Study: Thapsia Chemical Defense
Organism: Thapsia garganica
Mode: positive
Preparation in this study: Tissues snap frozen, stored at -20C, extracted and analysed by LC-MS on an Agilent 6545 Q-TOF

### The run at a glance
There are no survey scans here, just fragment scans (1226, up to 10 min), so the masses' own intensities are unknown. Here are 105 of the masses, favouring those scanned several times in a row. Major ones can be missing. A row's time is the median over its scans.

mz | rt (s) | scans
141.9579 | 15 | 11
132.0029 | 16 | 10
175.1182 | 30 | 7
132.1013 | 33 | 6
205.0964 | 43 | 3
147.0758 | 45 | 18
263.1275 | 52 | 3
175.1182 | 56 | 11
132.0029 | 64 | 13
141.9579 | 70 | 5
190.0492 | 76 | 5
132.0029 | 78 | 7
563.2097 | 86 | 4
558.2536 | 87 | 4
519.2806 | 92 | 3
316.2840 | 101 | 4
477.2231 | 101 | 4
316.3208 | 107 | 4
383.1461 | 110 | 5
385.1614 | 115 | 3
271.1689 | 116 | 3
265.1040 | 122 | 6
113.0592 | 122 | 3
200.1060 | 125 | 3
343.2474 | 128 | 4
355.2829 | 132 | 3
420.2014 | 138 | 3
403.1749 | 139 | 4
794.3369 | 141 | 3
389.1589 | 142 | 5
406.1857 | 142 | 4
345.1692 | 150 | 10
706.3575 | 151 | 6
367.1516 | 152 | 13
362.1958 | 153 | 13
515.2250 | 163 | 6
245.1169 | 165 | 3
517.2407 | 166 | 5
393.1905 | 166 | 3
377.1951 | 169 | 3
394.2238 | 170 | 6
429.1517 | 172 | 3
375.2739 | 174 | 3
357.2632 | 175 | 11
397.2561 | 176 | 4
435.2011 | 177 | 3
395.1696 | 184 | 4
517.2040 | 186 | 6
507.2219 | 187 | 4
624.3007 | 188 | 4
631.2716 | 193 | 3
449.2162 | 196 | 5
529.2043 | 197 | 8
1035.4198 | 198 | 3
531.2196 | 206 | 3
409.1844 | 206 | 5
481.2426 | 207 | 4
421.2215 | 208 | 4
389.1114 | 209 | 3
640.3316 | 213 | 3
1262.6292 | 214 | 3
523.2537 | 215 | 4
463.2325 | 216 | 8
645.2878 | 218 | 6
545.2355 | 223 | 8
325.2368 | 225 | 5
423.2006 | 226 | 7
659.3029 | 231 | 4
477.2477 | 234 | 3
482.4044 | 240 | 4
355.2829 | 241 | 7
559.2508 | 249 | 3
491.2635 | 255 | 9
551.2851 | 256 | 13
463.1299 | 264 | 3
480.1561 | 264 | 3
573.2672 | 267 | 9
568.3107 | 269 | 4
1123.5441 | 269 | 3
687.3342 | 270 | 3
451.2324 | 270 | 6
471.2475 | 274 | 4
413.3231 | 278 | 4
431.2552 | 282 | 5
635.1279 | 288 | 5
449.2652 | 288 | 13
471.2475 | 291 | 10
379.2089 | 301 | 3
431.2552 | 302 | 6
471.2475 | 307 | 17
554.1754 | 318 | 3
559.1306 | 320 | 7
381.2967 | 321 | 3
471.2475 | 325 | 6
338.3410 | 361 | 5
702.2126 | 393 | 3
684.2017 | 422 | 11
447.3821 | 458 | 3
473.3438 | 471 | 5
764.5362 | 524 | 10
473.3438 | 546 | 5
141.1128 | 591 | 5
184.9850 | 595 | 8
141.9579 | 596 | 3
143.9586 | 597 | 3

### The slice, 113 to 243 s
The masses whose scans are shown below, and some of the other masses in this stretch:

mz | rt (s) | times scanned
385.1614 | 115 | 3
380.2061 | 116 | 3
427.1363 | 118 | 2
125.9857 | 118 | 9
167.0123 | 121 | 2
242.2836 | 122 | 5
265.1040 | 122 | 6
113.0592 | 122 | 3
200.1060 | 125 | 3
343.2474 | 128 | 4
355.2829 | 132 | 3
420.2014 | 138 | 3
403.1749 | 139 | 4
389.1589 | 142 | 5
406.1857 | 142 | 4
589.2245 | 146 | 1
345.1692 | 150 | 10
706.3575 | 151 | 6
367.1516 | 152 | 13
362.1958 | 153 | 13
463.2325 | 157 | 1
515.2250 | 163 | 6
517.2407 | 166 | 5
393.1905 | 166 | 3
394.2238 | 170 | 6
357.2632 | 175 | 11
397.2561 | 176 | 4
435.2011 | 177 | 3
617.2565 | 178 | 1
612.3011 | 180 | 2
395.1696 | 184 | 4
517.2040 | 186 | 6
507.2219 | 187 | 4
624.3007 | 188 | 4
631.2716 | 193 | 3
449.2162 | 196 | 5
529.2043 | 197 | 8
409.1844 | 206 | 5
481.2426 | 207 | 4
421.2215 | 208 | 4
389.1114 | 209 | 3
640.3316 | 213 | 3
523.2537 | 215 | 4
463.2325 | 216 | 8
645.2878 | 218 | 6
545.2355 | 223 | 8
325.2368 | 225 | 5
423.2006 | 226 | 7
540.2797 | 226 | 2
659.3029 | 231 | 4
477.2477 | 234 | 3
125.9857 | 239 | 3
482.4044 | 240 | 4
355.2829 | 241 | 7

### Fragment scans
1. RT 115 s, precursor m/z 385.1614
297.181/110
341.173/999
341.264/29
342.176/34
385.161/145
Best ion formula, uncertain: C20H26NaO6+. This scan alone may not settle the call.
Peak assignments:
  297.181 = C18H26NaO2+
  341.173 = C19H26NaO4+
  385.161 = precursor

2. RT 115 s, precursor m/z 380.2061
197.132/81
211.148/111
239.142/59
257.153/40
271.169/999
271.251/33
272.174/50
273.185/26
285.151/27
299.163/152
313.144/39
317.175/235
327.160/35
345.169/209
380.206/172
C20H30NO6+; most likely C20H26O6 as [M+NH4]+. No structure assigned.
Structure candidates for C20H26O6 [M+NH4]+, most likely first:
  C=CC1(C)CCC2C(C)(C)C3C=C(CC(=O)OC)C2(OC3=O)C1C(=O)O: 0.16
  gibberellin A25, C=C1CC23CC1CCC2C1(C(=O)O)CCCC(C)(C(=O)O)C1C3C(=O)O: 0.09
  C=C1CC23CC1CCC2C12CC(OC)C(O)C(C)(C(=O)O1)C2C3C(=O)O: 0.07
  other: 0.68
Peak assignments:
  197.132 = C15H17+
  211.148 = C16H19+
  239.142 = C17H19O+
  257.153 = C17H21O2+
  271.169 = C18H23O2+
  299.163 = C19H23O3+
  317.175 = C19H25O4+
  345.169 = C20H25O5+
  380.206 = precursor

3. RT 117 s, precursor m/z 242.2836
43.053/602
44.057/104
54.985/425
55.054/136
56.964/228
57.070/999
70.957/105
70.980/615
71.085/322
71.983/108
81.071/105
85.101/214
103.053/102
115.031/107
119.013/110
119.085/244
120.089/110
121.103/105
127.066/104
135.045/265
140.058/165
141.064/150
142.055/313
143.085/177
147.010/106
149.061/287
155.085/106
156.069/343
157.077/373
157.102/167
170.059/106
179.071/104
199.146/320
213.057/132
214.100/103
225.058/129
The ion is C16H36N+. Much of the strong signal is not assigned to this ion.

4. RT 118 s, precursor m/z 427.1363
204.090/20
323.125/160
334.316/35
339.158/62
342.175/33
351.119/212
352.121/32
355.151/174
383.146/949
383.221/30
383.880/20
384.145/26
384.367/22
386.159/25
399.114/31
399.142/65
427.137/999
C21H24NaO8+; most likely C21H24O8 as [M+Na]+. No structure assigned.
Peak assignments:
  383.146 = C20H24NaO6+
  399.142 = C20H24NaO7+
  427.137 = precursor

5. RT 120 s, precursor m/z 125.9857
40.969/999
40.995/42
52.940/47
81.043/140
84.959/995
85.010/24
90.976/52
Likely inorganic or metal-containing ion.

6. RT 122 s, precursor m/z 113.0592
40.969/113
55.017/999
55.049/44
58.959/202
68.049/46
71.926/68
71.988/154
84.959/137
C6H9O2+; most likely C6H8O2 as [M+H]+. No structure assigned.
Peak assignments:
  55.017 = C3H3O+

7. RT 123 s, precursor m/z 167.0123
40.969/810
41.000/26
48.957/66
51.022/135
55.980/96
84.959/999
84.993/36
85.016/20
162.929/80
Likely inorganic or metal-containing ion. This scan alone may not settle the call.

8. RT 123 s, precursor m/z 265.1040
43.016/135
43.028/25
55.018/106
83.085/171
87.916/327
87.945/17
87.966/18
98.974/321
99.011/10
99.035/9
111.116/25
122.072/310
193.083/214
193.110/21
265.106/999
Low-mass fragments fit 111.116 C8H15+, 83.085 C6H11+, 55.018 C3H3O+.

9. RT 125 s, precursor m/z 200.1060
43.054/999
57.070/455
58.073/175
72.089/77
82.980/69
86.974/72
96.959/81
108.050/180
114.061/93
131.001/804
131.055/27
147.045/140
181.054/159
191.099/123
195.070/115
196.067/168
Low-mass fragments fit 57.070 C4H9+, 43.054 C3H7+.

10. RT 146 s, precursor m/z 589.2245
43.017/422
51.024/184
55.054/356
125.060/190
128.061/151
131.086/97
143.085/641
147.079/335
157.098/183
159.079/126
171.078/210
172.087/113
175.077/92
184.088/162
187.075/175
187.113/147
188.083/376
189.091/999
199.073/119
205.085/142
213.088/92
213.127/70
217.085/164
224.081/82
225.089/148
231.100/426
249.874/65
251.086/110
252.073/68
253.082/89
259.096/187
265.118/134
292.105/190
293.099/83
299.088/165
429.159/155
C28H38NaO12+; most likely C28H38O12 as [M+Na]+. No structure assigned. This ion alone may not settle the call.
Peak assignments:
  43.017 = C2H3O+
  51.024 = C4H3+
  55.054 = C4H7+
  125.060 = C7H9O2+
  128.061 = C10H8+•
  131.086 = C10H11+
  143.085 = C11H11+
  147.079 = C10H11O+
  159.079 = C11H11O+
  171.078 = C10H12NaO+
  172.087 = C12H12O+•
  184.088 = C13H12O+•
  187.075 = C12H11O2+
  188.083 = C12H12O2+•
  189.091 = C12H13O2+
  199.073 = C11H12NaO2+
  205.085 = C12H13O3+
  213.088 = C12H14NaO2+
  213.127 = C15H17O+
  217.085 = C13H13O3+
  231.100 = C14H15O3+
  251.086 = C20H11+
  253.082 = C14H14NaO3+
  259.096 = C15H15O4+
  265.118 = C16H18NaO2+
  292.105 = C17H17NaO3+•

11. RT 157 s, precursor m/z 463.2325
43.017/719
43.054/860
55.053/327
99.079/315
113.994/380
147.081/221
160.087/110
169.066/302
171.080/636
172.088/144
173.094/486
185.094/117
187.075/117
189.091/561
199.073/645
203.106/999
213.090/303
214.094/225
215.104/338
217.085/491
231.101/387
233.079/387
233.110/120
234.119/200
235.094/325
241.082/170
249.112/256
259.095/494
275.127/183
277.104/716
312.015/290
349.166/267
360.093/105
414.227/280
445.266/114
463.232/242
Best ion formula, uncertain: C25H35O8+.
Peak assignments:
  43.017 = C2H3O+
  43.054 = C3H7+
  55.053 = C4H7+
  113.994 = C4H2O4+•
  147.081 = C10H11O+
  160.087 = C11H12O+•
  171.080 = C12H11O+
  172.088 = C12H12O+•
  187.075 = C12H11O2+
  189.091 = C12H13O2+
  203.106 = C13H15O2+
  213.090 = C14H13O2+
  217.085 = C13H13O3+
  231.101 = C14H15O3+
  233.079 = C13H13O4+
  235.094 = C13H15O4+
  249.112 = C14H17O4+
  259.095 = C15H15O4+
  275.127 = C16H19O4+
  277.104 = C15H17O5+
  463.232 = precursor

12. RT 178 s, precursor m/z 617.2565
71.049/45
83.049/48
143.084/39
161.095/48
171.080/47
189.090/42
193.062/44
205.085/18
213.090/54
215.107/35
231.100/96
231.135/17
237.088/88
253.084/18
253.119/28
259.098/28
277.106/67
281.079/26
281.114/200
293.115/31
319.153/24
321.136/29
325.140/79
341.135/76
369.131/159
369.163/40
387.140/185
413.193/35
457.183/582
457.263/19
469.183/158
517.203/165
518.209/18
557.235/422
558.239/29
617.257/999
[M+Na]+ of C30H42O12, probably CC=C(C)C(=O)OC1C(C)=C2C(C1OC(=O)CCC)C(C)(OC(C)=O)CC(OC(=O)CCC)C1(O)C2OC(=O)C1(C)O.
Structure candidates for C30H42O12 [M+Na]+, most likely first:
  CC=C(C)C(=O)OC1C(C)=C2C(C1OC(=O)CCC)C(C)(OC(C)=O)CC(OC(=O)CCC)C1(O)C2OC(=O)C1(C)O: 0.71
  other: 0.29
Peak assignments:
  71.049 = C4H7O+ from *C(=O)CCC
  83.049 = C5H7O+ from *C(=O)C(C)=CC
  161.095 = C11H13O+
  171.080 = C12H11O+
  189.090 = C12H13O2+
  193.062 = C12H10NaO+
  213.090 = C14H13O2+
  215.107 = C14H15O2+
  231.100 = C14H15O3+
  237.088 = C14H14NaO2+
  253.119 = C15H18NaO2+
  277.106 = C15H17O5+
  319.153 = C18H23O5+
  369.163 = C20H26NaO5+
  469.183 = C24H30NaO8+
  617.257 = precursor

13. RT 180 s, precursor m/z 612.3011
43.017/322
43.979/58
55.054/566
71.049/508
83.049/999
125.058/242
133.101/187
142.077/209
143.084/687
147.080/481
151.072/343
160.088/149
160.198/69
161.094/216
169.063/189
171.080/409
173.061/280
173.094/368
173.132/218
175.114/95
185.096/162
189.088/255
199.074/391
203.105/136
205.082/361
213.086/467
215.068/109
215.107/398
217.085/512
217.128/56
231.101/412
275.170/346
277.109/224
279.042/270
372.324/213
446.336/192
Comes out with scan 12, and together they fit one molecule, C30H42O12, as [M+Na]+ there and [M+NH4]+ here. So this ion is probably C30H46NO12+.
Peak assignments:
  43.017 = C2H3O+
  55.054 = C4H7+
  71.049 = C4H7O+
  83.049 = C5H7O+
  125.058 = C7H9O2+
  133.101 = C10H13+
  142.077 = C11H10+•
  143.084 = C11H11+
  147.080 = C10H11O+
  160.088 = C11H12O+•
  169.063 = C12H9O+
  171.080 = C12H11O+
  173.094 = C12H13O+
  173.132 = C13H17+
  185.096 = C13H13O+
  199.074 = C13H11O2+
  203.105 = C13H15O2+
  215.068 = C13H11O3+
  215.107 = C14H15O2+
  217.085 = C13H13O3+
  231.101 = C14H15O3+
  277.109 = C18H15NO2+•
  372.324 = C25H42NO+

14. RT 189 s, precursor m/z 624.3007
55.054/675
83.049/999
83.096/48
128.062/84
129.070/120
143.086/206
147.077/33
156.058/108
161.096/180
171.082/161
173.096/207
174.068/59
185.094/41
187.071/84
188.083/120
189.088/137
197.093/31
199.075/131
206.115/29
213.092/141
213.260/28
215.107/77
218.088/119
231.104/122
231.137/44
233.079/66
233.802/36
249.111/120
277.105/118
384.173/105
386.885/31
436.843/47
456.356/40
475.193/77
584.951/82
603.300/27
C31H46NO12+; most likely C31H42O12 as [M+NH4]+. No structure assigned.
Peak assignments:
  55.054 = C4H7+
  83.049 = C5H7O+
  129.070 = C10H9+
  143.086 = C11H11+
  161.096 = C11H13O+
  173.096 = C12H13O+
  185.094 = C13H13O+
  188.083 = C12H12O2+•
  199.075 = C13H11O2+
  215.107 = C14H15O2+
  231.104 = C17H13N+•
  231.137 = C15H19O2+
  233.079 = C13H13O4+
  249.111 = C14H17O4+
  277.105 = C15H17O5+
  475.193 = C25H31O9+

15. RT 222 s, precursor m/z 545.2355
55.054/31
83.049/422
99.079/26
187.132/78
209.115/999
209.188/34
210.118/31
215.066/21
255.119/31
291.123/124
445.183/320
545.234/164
[M+Na]+ of C27H38O10, probably Neohelmanthicin C, CC=C(C)C(=O)OC(c1cc(OC)c2c(c1)OCO2)C(C)OC(=O)C(C)(O)C(C)OC(=O)CCCCC. Likely class: Benzodioxoles.
Structure candidates for C27H38O10 [M+Na]+, most likely first:
  Neohelmanthicin C, CC=C(C)C(=O)OC(c1cc(OC)c2c(c1)OCO2)C(C)OC(=O)C(C)(O)C(C)OC(=O)CCCCC: 0.73
  other: 0.27
Peak assignments:
  83.049 = C5H7O+ from *C(=O)C(C)=CC
  187.132 = C10H19O3+ from *C(C)(O)C(C)OC(=O)CCCCC
  209.115 = C10H18NaO3+
  291.123 = C16H19O5+ from *C(C)C(OC(=O)C(C)=CC)c1cc(OC)c2c(c1)OCO2
  545.234 = precursor

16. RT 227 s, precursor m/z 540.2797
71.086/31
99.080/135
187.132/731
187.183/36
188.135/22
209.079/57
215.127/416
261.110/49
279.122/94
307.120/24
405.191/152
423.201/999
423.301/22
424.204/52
Appears at about the same time as scan 15, and together they fit one molecule, C27H38O10, as [M+Na]+ there and [M+NH4]+ here. [M+NH4]+ of C27H38O10; best candidate, uncertain: Neohelmanthicin C, CC=C(C)C(=O)OC(c1cc(OC)c2c(c1)OCO2)C(C)OC(=O)C(C)(O)C(C)OC(=O)CCCCC.
Structure candidates for C27H38O10 [M+NH4]+, most likely first:
  Neohelmanthicin C, CC=C(C)C(=O)OC(c1cc(OC)c2c(c1)OCO2)C(C)OC(=O)C(C)(O)C(C)OC(=O)CCCCC: 0.60
  other: 0.40
Peak assignments:
  99.080 = C6H11O+
  187.132 = C10H19O3+
  209.079 = C11H13O4+
  215.127 = C11H19O4+
  261.110 = C15H17O4+
  279.122 = C15H19O5+
  423.201 = C22H31O8+

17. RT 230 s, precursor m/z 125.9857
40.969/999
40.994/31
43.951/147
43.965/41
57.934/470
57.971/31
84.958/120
Likely inorganic or metal-containing ion.

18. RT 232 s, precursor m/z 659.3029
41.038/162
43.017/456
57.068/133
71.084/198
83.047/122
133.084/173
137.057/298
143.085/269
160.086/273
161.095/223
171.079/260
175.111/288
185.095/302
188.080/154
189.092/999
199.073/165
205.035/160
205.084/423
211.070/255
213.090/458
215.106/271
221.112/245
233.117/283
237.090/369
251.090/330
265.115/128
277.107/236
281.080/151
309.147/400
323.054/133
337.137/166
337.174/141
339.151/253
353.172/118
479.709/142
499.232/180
C33H48NaO12+; most likely C33H48O12 as [M+Na]+. No structure assigned. This scan alone may not settle the call.
Structure candidates for C33H48O12 [M+Na]+, most likely first:
  CC=C(C)C(=O)OC1C(C)=C2C(C1OC(=O)CCCCCC)C(C)(OC(C)=O)CC(OC(=O)CCC)C1(O)C2OC(=O)C1(C)O (in silico): 0.08
  CC=C(C)C(=O)OC1C(C)=C2C(C1OC(=O)CCCCCCC)C(C)(OC(C)=O)CC(OC(=O)CC)C1(O)C2OC(=O)C1(C)O: 0.06
  CC=C(C)C(=O)OC1C(C)=C2C(C1OC(=O)CCCCC)C(C)(OC(C)=O)CC(OC(=O)CCC)C1(O)C2OC2OCOC21C: 0.04
  other: 0.82
Peak assignments:
  41.038 = C3H5+
  43.017 = C2H3O+
  71.084 = C5H11+
  83.047 = C3H8NaO+
  133.084 = C6H13O3+
  137.057 = C6H10NaO2+
  143.085 = C11H11+
  161.095 = C11H13O+
  171.079 = C12H11O+
  175.111 = C12H15O+
  185.095 = C13H13O+
  188.080 = C10H13NaO2+•
  205.084 = C12H13O3+
  213.090 = C14H13O2+
  215.106 = C14H15O2+
  233.117 = C14H17O3+
  237.090 = C16H13O2+
  277.107 = C15H17O5+
  281.080 = C17H13O4+
  309.147 = C20H21O3+
  323.054 = C18H11O6+
  337.174 = C20H26NaO3+

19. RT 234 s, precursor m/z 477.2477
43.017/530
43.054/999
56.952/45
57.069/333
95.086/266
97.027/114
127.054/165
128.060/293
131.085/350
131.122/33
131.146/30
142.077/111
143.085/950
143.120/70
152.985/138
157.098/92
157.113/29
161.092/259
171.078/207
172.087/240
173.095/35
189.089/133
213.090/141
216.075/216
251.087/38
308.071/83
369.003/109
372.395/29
C26H37O8+; most likely C26H36O8 as [M+H]+. No structure assigned. This scan alone may not settle the call.
Peak assignments:
  43.017 = C2H3O+
  43.054 = C3H7+
  57.069 = C4H9+
  95.086 = C7H11+
  97.027 = C5H5O2+
  127.054 = C10H7+
  131.085 = C10H11+
  142.077 = C11H10+•
  143.085 = C11H11+
  172.087 = C12H12O+•
  213.090 = C14H13O2+

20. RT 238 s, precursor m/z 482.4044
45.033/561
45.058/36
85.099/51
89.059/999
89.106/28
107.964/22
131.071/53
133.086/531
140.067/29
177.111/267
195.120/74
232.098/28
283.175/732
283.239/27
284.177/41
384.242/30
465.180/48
C25H56NO7+; most likely C25H52O7 as [M+NH4]+. No structure assigned. Likely class: Organooxygen compounds.
Structure candidates for C25H52O7 [M+NH4]+, most likely first:
  CCCCCCCCCCCCCOCCOCCOCCOCCOCCOCCO: 0.12
  CCCCCCCCCCCC(C)OCCOCCOCCOCCOCCOCCO (in silico): 0.07
  other: 0.81
Peak assignments:
  45.033 = C2H5O+
  283.175 = C12H27O7+

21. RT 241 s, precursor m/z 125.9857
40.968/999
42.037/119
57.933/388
Likely inorganic or metal-containing ion.

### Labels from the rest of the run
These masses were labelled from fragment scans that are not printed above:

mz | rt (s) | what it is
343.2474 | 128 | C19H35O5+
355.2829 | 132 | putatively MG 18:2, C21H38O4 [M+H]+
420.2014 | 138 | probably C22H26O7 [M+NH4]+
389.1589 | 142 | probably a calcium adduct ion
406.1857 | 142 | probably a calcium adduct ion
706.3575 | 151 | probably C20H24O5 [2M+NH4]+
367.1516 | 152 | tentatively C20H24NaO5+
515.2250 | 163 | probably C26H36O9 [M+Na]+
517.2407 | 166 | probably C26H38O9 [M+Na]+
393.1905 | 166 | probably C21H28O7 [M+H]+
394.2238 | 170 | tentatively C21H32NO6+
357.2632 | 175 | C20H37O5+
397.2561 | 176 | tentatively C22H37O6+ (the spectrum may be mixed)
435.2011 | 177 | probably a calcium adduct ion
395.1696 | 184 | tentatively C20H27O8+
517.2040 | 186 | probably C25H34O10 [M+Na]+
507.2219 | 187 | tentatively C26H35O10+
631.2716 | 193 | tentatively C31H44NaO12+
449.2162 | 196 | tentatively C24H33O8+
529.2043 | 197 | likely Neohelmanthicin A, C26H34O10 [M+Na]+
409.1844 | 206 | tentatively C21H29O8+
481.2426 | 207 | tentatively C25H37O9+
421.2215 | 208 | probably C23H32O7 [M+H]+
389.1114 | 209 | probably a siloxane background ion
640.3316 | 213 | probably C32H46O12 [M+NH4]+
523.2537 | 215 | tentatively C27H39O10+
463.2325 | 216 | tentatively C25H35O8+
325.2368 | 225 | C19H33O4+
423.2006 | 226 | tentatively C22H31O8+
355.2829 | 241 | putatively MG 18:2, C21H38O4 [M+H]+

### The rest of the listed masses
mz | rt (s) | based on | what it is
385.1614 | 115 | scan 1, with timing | probably [M+Na]+ of the molecule that gives 380.2061 (C20H26O6)
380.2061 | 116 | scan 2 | probably C20H26O6 [M+NH4]+
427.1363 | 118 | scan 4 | probably C21H24O8 [M+Na]+
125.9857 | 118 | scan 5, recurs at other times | probably an inorganic or metal-containing ion (perhaps background, or a peak's tail)
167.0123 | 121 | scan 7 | probably an inorganic or metal-containing ion
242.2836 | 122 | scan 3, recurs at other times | probably C16H36N+ (the spectrum may be mixed) (perhaps background, or a peak's tail)
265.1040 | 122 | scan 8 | no label
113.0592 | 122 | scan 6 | probably C6H8O2 [M+H]+
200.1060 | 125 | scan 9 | no label
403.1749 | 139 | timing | probably [M+H]+ of the molecule that gives 420.2014 (C22H26O7)
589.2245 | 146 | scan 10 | probably C28H38O12 [M+Na]+
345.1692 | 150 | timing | probably [M+H]+ of the molecule that gives 706.3575 (C20H24O5)
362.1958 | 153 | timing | probably [M+NH4]+ of the molecule that gives 706.3575 (C20H24O5)
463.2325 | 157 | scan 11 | tentatively C25H35O8+
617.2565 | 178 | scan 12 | likely CC=C(C)C(=O)OC1C(C)=C2C(C1OC(=O)CCC)C(C)(OC(C)=O)CC(OC(=O)CCC)C1(O)C2OC(=O)C1(C)O, C30H42O12 [M+Na]+
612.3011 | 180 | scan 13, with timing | probably [M+NH4]+ of the molecule that gives 617.2565 (C30H42O12)
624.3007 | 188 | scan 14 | probably C31H42O12 [M+NH4]+
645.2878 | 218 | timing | probably [M+Na]+ of the molecule that gives 640.3316 (C32H46O12)
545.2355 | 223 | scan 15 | likely Neohelmanthicin C, C27H38O10 [M+Na]+
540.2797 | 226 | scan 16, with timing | probably [M+NH4]+ of the molecule that gives 545.2355 (likely Neohelmanthicin C)
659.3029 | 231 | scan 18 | probably C33H48O12 [M+Na]+
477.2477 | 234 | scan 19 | probably C26H36O8 [M+H]+
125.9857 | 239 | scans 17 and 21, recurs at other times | probably an inorganic or metal-containing ion (perhaps background, or a peak's tail)
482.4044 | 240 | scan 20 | probably C25H52O7 [M+NH4]+

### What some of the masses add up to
- At 116 s, 2 masses probably come from one molecule, C20H26O6: 380.2061 [M+NH4]+ and 385.1614 [M+Na]+.
- At 138 s, 2 masses probably come from one molecule, C22H26O7: 420.2014 [M+NH4]+ and 403.1749 [M+H]+.
- At 151 s, 3 masses probably come from one molecule, C20H24O5: 706.3575 [2M+NH4]+, 345.1692 [M+H]+ and 362.1958 [M+NH4]+.
- At 178 s, 2 masses probably come from one molecule, likely CC=C(C)C(=O)OC1C(C)=C2C(C1OC(=O)CCC)C(C)(OC(C)=O)CC(OC(=O)CCC)C1(O)C2OC(=O)C1(C)O (C30H42O12): 617.2565 [M+Na]+ and 612.3011 [M+NH4]+.
- At 213 s, 2 masses probably come from one molecule, C32H46O12: 640.3316 [M+NH4]+ and 645.2878 [M+Na]+.
- At 223 s, 2 masses probably come from one molecule, likely Neohelmanthicin C (C27H38O10): 545.2355 [M+Na]+ and 540.2797 [M+NH4]+.